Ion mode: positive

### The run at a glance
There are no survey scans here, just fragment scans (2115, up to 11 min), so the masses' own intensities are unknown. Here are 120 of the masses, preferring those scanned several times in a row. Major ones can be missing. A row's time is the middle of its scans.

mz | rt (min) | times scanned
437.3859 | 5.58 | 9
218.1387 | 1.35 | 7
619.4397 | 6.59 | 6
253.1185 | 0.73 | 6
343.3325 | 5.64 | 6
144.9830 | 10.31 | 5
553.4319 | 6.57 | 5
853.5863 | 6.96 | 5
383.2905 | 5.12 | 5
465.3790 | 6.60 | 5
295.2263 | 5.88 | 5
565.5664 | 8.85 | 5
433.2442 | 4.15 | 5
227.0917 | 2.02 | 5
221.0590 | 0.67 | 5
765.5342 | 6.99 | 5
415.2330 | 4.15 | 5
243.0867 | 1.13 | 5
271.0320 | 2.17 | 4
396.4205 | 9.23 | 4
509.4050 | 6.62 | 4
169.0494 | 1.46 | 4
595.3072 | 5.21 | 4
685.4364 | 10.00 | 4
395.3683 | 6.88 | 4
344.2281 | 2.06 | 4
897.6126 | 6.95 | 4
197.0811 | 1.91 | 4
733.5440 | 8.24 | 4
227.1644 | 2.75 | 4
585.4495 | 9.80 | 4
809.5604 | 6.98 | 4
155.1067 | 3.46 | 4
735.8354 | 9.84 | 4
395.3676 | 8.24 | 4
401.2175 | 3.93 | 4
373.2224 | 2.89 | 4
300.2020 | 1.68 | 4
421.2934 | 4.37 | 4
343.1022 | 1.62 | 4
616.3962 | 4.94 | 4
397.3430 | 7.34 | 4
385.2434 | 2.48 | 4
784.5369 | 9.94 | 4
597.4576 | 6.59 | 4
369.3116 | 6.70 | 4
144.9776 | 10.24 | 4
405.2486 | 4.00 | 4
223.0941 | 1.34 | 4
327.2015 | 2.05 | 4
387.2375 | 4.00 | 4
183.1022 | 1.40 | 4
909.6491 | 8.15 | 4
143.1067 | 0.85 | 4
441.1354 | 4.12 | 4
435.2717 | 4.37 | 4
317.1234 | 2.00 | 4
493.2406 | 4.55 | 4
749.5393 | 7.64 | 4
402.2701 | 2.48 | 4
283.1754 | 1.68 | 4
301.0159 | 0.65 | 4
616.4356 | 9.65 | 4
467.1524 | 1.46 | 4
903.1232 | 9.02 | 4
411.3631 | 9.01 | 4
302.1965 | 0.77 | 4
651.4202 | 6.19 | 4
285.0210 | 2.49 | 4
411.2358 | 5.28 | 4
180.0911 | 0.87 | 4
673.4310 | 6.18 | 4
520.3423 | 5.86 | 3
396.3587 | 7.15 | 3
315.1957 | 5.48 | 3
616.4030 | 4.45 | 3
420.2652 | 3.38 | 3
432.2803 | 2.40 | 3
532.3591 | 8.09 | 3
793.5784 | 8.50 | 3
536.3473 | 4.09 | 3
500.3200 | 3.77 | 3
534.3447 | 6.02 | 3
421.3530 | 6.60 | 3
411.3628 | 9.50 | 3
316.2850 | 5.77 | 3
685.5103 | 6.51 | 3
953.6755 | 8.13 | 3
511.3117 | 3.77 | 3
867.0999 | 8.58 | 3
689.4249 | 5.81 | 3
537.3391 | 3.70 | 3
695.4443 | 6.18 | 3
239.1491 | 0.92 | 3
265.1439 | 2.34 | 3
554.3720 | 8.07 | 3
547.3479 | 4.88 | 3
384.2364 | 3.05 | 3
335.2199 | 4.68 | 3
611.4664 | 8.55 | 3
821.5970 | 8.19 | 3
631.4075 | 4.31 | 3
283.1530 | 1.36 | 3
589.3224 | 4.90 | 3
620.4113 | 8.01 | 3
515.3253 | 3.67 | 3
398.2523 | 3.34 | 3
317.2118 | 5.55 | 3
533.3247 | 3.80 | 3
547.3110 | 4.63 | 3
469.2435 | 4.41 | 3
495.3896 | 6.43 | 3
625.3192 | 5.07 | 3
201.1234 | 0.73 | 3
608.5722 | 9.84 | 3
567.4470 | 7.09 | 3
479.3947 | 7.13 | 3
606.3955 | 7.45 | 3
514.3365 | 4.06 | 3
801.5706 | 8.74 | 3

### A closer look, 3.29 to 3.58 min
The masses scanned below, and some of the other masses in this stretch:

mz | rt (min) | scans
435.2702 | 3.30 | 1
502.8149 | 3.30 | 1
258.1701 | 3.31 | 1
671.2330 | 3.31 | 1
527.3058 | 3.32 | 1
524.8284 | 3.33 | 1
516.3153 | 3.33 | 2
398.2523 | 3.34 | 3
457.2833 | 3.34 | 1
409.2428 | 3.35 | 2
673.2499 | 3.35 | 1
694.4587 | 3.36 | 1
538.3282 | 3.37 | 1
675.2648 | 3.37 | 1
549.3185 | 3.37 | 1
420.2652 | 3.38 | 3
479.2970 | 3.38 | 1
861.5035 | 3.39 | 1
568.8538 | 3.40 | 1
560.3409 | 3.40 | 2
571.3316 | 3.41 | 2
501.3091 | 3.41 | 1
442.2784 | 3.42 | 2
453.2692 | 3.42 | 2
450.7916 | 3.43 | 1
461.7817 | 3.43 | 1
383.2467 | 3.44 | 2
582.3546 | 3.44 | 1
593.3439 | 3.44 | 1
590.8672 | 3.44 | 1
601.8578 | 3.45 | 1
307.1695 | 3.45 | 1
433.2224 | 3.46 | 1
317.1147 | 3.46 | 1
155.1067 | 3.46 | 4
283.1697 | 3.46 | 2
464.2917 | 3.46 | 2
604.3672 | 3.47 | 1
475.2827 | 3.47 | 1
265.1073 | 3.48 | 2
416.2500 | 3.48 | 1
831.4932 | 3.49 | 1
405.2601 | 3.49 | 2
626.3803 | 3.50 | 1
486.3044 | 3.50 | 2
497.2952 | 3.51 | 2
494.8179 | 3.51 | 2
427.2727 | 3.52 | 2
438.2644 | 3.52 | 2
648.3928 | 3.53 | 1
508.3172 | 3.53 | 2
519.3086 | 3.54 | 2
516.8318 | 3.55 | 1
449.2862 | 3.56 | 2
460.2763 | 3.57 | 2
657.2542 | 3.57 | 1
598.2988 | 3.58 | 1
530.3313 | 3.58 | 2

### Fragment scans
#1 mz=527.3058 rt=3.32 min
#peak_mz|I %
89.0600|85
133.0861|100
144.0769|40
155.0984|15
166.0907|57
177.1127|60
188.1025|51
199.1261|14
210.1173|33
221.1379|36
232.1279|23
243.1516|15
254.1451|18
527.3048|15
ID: Tentative composition C24H47O12+. A better scan would help confirm this. (p = 0.82).
Peaks:
- 527.3048 C24H47O12+ precursor
- 221.1379 C10H21O5+
- 89.0600 C4H9O2+

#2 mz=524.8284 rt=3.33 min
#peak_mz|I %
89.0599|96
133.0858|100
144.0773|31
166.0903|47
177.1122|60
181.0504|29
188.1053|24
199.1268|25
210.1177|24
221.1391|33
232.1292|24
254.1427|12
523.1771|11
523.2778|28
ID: Small ions: 89.0599 C4H9O2+. Often a marker: 89.0599 (polyethylene glycol unit); isomers are possible.

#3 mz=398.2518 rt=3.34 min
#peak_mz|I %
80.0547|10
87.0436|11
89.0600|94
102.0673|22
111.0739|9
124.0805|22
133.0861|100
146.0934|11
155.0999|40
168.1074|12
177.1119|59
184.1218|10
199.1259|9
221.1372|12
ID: Small ions: 89.0600 C4H9O2+, 87.0436 C4H7O2+. Often a marker: 89.0600 (polyethylene glycol unit); isomers are possible.

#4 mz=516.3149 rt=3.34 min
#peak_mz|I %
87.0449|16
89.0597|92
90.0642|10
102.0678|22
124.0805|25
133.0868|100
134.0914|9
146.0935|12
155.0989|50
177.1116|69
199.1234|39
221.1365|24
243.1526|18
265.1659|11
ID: Tentative composition C26H46NO9+. A better scan would help confirm this. (p = 0.77).
Peaks:
- 89.0597 C4H9O2+
- 87.0449 C4H7O2+

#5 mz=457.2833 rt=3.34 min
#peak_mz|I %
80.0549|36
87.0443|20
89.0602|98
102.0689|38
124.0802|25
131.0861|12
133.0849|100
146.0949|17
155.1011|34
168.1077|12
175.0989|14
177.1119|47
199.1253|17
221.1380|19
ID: Likely CCCCCCCCCCCCCOCCOCCOCCOCCOS(=O)(=O)O or a close isomer (C21H44O8S, [M+H]+). (p = 0.71).
Peaks:
- 221.1380 C10H21O5+
- 131.0861 C10H11+
- 89.0602 C4H9O2+
- 87.0443 C4H7O2+

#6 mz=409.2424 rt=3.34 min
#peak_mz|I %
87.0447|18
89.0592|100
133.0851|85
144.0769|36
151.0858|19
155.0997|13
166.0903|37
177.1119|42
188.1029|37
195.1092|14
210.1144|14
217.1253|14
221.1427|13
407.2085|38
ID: Ion C19H37O9+, likely [M+H]+ of C19H36O9; structure open. A better scan would help confirm this. (p = 0.86).
Candidates for C19H36O9 [M+H]+, with the chance of each:
- O=C(O)CCCCCCCC(=O)OCCOCCOCCOCCOCCO (in silico) (16%)
- none of these (84%)
Peaks:
- 89.0592 C4H9O2+
- 87.0447 C4H7O2+

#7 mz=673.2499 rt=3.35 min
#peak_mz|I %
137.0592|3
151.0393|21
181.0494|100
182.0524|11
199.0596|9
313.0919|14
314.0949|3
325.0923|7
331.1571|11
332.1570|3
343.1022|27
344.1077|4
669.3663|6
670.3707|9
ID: Ion C34H41O14+, likely [M+H]+ of C34H40O14; structure open. (p = 0.85).
Peaks:
- 343.1022 C15H19O9+
- 325.0923 C15H17O8+
- 313.0919 C14H17O8+
- 199.0596 C9H11O5+
- 181.0494 C9H9O4+
- 151.0393 C8H7O3+

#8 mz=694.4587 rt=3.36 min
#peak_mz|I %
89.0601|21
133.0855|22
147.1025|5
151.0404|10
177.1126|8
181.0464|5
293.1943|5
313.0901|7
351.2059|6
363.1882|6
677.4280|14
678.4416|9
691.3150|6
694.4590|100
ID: Small ions: 89.0601 C4H9O2+. Often a marker: 89.0601 (polyethylene glycol unit); isomers are possible.

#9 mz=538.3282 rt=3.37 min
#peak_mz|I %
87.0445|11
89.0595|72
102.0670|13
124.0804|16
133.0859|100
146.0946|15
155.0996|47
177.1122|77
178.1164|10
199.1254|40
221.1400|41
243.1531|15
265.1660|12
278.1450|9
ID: Small ions: 89.0595 C4H9O2+, 87.0445 C4H7O2+. Often a marker: 89.0595 (polyethylene glycol unit); isomers are possible.

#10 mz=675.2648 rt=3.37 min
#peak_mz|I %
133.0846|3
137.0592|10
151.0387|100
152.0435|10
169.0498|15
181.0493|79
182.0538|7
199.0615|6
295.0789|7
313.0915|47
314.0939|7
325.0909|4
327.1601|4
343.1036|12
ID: [M+H]+ of C34H42O14; a weak lead is COc1cc(CC(CO)C(CO)Cc2ccc(OC3OC(COC(=O)c4ccc(O)c(OC)c4)C(O)C(O)C3O)c(OC)c2)ccc1O or something close to it. (p = 0.59).
Peaks:
- 313.0915 C14H17O8+
- 181.0493 C9H9O4+
- 169.0498 C8H9O4+
- 151.0387 C8H7O3+
- 137.0592 C8H9O2+

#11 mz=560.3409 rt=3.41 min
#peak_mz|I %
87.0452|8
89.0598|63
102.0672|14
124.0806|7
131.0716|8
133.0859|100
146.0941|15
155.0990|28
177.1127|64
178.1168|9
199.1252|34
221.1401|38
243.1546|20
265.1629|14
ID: Tentative composition C28H50NO10+. A better scan would help confirm this. (p = 0.81).
Peaks:
- 221.1401 C13H19NO2+•
- 89.0598 C4H9O2+

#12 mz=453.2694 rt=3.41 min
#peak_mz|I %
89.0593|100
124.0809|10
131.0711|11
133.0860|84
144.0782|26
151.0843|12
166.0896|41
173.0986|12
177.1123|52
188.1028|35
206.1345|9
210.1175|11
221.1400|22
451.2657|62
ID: Tentative composition C21H41O10+. A better scan would help confirm this. (p = 0.73).
Candidates for C21H40O10 [M+H]+, with the chance of each:
- C#CCOCCOCCOCCOCCOCCOCCOCCOCCOCCO (24%)
- CCCCCC(=O)OCCOCCOCCOCCOCCOCCOCCC(=O)O (4%)
- CC(C)OCCOCCOCCOCCOCCOCCOC(=O)CCCCC(=O)O (3%)
- none of these (69%)
Peaks:
- 131.0711 C6H11O3+
- 89.0593 C4H9O2+

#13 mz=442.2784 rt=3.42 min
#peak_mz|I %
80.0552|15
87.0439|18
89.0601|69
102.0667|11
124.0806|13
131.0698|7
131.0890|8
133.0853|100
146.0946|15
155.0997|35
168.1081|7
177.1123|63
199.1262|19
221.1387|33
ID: Tentative composition C23H40NO7+. A better scan would help confirm this. (p = 0.73).
Peaks:
- 221.1387 C10H21O5+
- 131.0698 C6H11O3+
- 89.0601 C4H9O2+
- 87.0439 C4H7O2+

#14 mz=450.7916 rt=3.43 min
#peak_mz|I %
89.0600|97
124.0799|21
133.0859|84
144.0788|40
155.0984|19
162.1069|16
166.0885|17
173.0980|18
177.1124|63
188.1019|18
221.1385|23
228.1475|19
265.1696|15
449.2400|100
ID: Small ions: 89.0600 C4H9O2+. Often a marker: 89.0600 (polyethylene glycol unit); isomers are possible.

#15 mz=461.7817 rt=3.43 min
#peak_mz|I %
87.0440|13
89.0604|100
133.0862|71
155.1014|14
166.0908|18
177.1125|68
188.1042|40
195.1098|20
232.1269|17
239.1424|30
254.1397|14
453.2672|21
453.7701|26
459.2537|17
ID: Small ions: 87.0440 C4H7O2+.

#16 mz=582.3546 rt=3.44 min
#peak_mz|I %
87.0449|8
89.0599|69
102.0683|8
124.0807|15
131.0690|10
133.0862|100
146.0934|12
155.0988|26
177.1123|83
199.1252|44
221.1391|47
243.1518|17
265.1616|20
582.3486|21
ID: Small ions: 89.0599 C4H9O2+. Often a marker: 89.0599 (polyethylene glycol unit); isomers are possible.

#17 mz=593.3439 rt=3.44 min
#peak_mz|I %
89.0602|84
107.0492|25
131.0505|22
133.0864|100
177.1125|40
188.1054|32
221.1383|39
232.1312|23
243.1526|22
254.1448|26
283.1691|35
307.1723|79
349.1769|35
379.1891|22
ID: Small ions: 107.0492 C7H7O+, 89.0602 C4H9O2+. Often a marker: 89.0602 (polyethylene glycol unit); isomers are possible.

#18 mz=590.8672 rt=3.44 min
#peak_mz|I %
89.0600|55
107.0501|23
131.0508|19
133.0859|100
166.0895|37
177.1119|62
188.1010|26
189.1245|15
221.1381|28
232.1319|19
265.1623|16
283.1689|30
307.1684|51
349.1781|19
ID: Small ions: 89.0600 C4H9O2+. Often a marker: 89.0600 (polyethylene glycol unit); isomers are possible.

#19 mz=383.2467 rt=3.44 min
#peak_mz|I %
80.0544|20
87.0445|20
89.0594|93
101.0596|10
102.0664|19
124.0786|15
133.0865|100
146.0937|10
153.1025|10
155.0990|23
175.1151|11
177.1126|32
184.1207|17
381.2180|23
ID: Ion C17H36NO8+, likely [M+NH4]+ of C17H32O8; structure open. What was isolated is the M+1 isotope of that ion. (p = 0.75)

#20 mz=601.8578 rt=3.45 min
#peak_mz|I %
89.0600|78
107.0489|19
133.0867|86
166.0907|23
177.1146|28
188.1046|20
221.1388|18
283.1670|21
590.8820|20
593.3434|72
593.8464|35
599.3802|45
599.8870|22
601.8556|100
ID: Small ions: 107.0489 C7H7O+, 89.0600 C4H9O2+. Often a marker: 89.0600 (polyethylene glycol unit); isomers are possible.

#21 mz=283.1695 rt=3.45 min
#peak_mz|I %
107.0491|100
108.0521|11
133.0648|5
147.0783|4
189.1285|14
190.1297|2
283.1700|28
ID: Ion C19H23O2+, likely [M+H]+ of C19H22O2; structure open. A better scan would help confirm this. (p = 0.73).
Peaks:
- 283.1700 C19H23O2+ precursor
- 133.0648 C9H9O+ (C10H14O lost)
- 107.0491 C7H7O+ (C12H16O lost)

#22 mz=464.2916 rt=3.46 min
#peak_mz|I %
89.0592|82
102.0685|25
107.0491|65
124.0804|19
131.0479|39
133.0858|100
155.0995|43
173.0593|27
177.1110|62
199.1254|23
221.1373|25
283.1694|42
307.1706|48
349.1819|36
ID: Small ions: 107.0491 C7H7O+.

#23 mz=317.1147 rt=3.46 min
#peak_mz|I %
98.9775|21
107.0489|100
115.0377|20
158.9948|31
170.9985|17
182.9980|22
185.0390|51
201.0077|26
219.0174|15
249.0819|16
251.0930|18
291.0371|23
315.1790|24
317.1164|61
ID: Ion formula C19H18NaO3+; adduct and structure open. Another ion of the same compound would help confirm this. Some main peaks are unassigned, so the spectrum may be mixed.

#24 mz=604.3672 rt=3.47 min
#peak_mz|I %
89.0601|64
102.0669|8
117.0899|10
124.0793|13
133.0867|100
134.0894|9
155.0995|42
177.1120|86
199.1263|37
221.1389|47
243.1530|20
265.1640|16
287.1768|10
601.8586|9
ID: Tentative composition C30H54NO11+. A better scan would help confirm this. (p = 0.88).
Peaks:
- 265.1640 C12H25O6+
- 221.1389 C10H21O5+
- 89.0601 C4H9O2+

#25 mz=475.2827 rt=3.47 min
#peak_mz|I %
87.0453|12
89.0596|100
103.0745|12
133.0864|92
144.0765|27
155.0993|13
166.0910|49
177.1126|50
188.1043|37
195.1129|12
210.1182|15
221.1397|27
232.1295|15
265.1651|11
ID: Small ions: 144.0765 C5H10N3O2+, 89.0596 C4H9O2+. Often a marker: 89.0596 (polyethylene glycol unit); isomers are possible.

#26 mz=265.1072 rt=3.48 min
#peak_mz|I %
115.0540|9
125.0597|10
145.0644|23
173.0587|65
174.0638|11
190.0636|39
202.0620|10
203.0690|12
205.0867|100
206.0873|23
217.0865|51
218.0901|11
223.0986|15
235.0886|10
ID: Ion formula C14H17O5+; adduct and structure open. A better scan would help confirm this. (p = 0.98).
Peaks:
- 217.0865 C13H13O3+ (CH4O2 lost)
- 205.0867 C12H13O3+ (C2H4O2 lost)
- 173.0587 C11H9O2+ (C3H8O3 lost)
- 145.0644 C10H9O+ (C4H8O4 lost)
- 125.0597 C7H9O2+ (C7H8O3 lost)
- 115.0540 C9H7+ (C5H10O5 lost)

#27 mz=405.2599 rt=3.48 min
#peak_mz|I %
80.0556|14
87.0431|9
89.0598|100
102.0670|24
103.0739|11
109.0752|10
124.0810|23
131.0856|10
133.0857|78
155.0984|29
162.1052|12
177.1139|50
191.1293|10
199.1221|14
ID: Tentative composition C22H38NaO5+. A better scan would help confirm this. (p = 0.65).
Peaks:
- 131.0856 C10H11+
- 87.0431 C4H7O2+

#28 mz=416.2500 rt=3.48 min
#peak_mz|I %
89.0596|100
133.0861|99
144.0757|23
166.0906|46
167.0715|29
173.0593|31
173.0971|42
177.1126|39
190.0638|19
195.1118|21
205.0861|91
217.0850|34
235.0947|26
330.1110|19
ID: Small ions: 89.0596 C4H9O2+. Often a marker: 89.0596 (polyethylene glycol unit); isomers are possible.

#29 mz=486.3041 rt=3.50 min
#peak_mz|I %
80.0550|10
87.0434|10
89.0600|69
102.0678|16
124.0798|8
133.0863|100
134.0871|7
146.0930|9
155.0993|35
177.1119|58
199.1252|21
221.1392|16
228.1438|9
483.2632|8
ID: Small ions: 89.0600 C4H9O2+. Often a marker: 89.0600 (polyethylene glycol unit); isomers are possible.

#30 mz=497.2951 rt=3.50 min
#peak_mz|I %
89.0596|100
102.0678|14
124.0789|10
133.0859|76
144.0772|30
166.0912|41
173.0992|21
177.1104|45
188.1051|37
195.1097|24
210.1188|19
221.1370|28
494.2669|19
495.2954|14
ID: Tentative composition C23H45O11+. A better scan would help confirm this. (p = 0.72).
Candidates for C23H44O11 [M+H]+, with the chance of each:
- C#CCOCCOCCOCCOCCOCCOCCOCCOCCOCCOCCO (13%)
- none of these (87%)
Peaks:
- 89.0596 C4H9O2+

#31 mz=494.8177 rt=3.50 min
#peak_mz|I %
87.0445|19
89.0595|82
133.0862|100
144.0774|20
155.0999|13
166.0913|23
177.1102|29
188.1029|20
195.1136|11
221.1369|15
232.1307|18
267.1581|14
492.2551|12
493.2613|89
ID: Small ions: 89.0595 C4H9O2+, 87.0445 C4H7O2+. Often a marker: 89.0595 (polyethylene glycol unit); isomers are possible.

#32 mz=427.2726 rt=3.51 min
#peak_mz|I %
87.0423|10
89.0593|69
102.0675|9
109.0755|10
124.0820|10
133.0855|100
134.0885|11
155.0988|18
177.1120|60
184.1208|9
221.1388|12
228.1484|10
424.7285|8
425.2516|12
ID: Tentative composition C20H43O7S+. (p = 0.51).
Peaks:
- 221.1388 C10H21O5+
- 89.0593 C4H9O2+

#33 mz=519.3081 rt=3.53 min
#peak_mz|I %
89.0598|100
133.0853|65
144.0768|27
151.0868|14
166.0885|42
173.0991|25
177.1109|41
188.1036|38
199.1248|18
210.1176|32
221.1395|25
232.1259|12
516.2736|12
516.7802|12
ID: Small ions: 151.0868 C8H11N2O+, 144.0768 C5H10N3O2+, 89.0598 C4H9O2+. Often a marker: 89.0598 (polyethylene glycol unit); isomers are possible.

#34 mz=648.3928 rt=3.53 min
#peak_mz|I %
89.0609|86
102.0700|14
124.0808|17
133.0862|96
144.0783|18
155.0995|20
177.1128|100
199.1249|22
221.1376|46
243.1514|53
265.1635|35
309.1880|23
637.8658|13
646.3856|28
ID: Unassigned.

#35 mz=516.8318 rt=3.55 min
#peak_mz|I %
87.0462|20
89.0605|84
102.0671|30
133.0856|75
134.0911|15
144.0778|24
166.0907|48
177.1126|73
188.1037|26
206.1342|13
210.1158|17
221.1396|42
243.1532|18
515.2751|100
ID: Not annotated.

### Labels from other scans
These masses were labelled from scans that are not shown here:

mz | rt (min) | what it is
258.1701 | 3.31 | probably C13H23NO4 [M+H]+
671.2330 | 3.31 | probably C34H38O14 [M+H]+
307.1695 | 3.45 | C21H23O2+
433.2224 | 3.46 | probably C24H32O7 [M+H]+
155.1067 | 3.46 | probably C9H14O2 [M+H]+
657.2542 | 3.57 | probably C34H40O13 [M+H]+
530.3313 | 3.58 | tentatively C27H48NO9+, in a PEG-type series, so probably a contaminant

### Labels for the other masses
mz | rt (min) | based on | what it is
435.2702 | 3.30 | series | probably a PEG-type polymer or detergent, in a series 44.026 Da apart in neutral mass
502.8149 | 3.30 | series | probably a PEG-type polymer or detergent, in a series 44.026 Da apart in neutral mass
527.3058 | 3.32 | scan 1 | tentatively C24H47O12+, in a PEG-type series, so probably a contaminant
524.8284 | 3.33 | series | probably a PEG-type polymer or detergent, in a series 44.026 Da apart in neutral mass
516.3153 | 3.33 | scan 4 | tentatively C26H46NO9+, in a PEG-type series, so probably a contaminant
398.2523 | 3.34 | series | probably a PEG-type polymer or detergent, in a series 44.026 Da apart in neutral mass
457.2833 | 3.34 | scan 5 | likely CCCCCCCCCCCCCOCCOCCOCCOCCOS(=O)(=O)O or an isomer, C21H44O8S [M+H]+, usually a lab contaminant
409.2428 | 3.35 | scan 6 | probably C19H36O9 [M+H]+
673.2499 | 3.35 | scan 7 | probably C34H40O14 [M+H]+
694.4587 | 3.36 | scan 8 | not assigned
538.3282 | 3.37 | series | probably a PEG-type polymer or detergent, in a series 44.026 Da apart in neutral mass
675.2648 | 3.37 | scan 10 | tentatively COc1cc(CC(CO)C(CO)Cc2ccc(OC3OC(COC(=O)c4ccc(O)c(OC)c4)C(O)C(O)C3O)c(OC)c2)ccc1O or an isomer, C34H42O14 [M+H]+
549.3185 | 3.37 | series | probably a PEG-type polymer or detergent, in a series 44.026 Da apart in neutral mass
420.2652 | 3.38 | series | probably a PEG-type polymer or detergent, in a series 44.026 Da apart in neutral mass
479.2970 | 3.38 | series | probably a PEG-type polymer or detergent, in a series 44.026 Da apart in neutral mass
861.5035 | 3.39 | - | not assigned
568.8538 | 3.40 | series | probably a PEG-type polymer or detergent, in a series 44.026 Da apart in neutral mass
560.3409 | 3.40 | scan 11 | tentatively C28H50NO10+, in a PEG-type series, so probably a contaminant
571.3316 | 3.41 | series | probably a PEG-type polymer or detergent, in a series 44.026 Da apart in neutral mass
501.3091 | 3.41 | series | probably a PEG-type polymer or detergent, in a series 44.026 Da apart in neutral mass
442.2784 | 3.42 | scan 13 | tentatively C23H40NO7+, in a PEG-type series, so probably a contaminant
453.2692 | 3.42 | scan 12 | tentatively C21H41O10+, in a PEG-type series, so probably a contaminant
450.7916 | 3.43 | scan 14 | not assigned
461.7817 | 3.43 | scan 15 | not assigned
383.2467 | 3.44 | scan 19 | perhaps an isotope peak of C17H36NO8+, in a PEG-type series, so probably a contaminant
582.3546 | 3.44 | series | probably a PEG-type polymer or detergent, in a series 44.026 Da apart in neutral mass
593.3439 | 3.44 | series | probably a PEG-type polymer or detergent, in a series 44.026 Da apart in neutral mass
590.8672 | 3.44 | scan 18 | not assigned
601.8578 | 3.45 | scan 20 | not assigned
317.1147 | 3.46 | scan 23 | probably C19H18NaO3+ (the spectrum may be mixed)
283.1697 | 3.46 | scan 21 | probably C19H22O2 [M+H]+
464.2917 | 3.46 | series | probably a PEG-type polymer or detergent, in a series 44.026 Da apart in neutral mass
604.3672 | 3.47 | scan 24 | tentatively C30H54NO11+, in a PEG-type series, so probably a contaminant
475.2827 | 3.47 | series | probably a PEG-type polymer or detergent, in a series 44.026 Da apart in neutral mass
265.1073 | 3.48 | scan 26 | probably C14H17O5+
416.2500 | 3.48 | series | probably a PEG-type polymer or detergent, in a series 44.026 Da apart in neutral mass
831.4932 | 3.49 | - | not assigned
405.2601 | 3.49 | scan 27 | tentatively C22H38NaO5+, in a PEG-type series, so probably a contaminant
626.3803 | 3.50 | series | probably a PEG-type polymer or detergent, in a series 44.026 Da apart in neutral mass
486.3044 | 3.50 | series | probably a PEG-type polymer or detergent, in a series 44.026 Da apart in neutral mass
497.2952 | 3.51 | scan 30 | tentatively C23H45O11+, in a PEG-type series, so probably a contaminant
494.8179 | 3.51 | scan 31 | not assigned
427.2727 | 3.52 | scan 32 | tentatively C20H43O7S+, in a PEG-type series, so probably a contaminant
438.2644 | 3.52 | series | probably a PEG-type polymer or detergent, in a series 44.026 Da apart in neutral mass
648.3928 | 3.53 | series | probably a PEG-type polymer or detergent, in a series 44.026 Da apart in neutral mass
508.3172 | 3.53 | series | probably a PEG-type polymer or detergent, in a series 44.026 Da apart in neutral mass
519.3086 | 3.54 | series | probably a PEG-type polymer or detergent, in a series 44.026 Da apart in neutral mass
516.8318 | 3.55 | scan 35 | not assigned
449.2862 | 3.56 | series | probably a PEG-type polymer or detergent, in a series 44.026 Da apart in neutral mass
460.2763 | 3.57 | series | probably a PEG-type polymer or detergent, in a series 44.026 Da apart in neutral mass
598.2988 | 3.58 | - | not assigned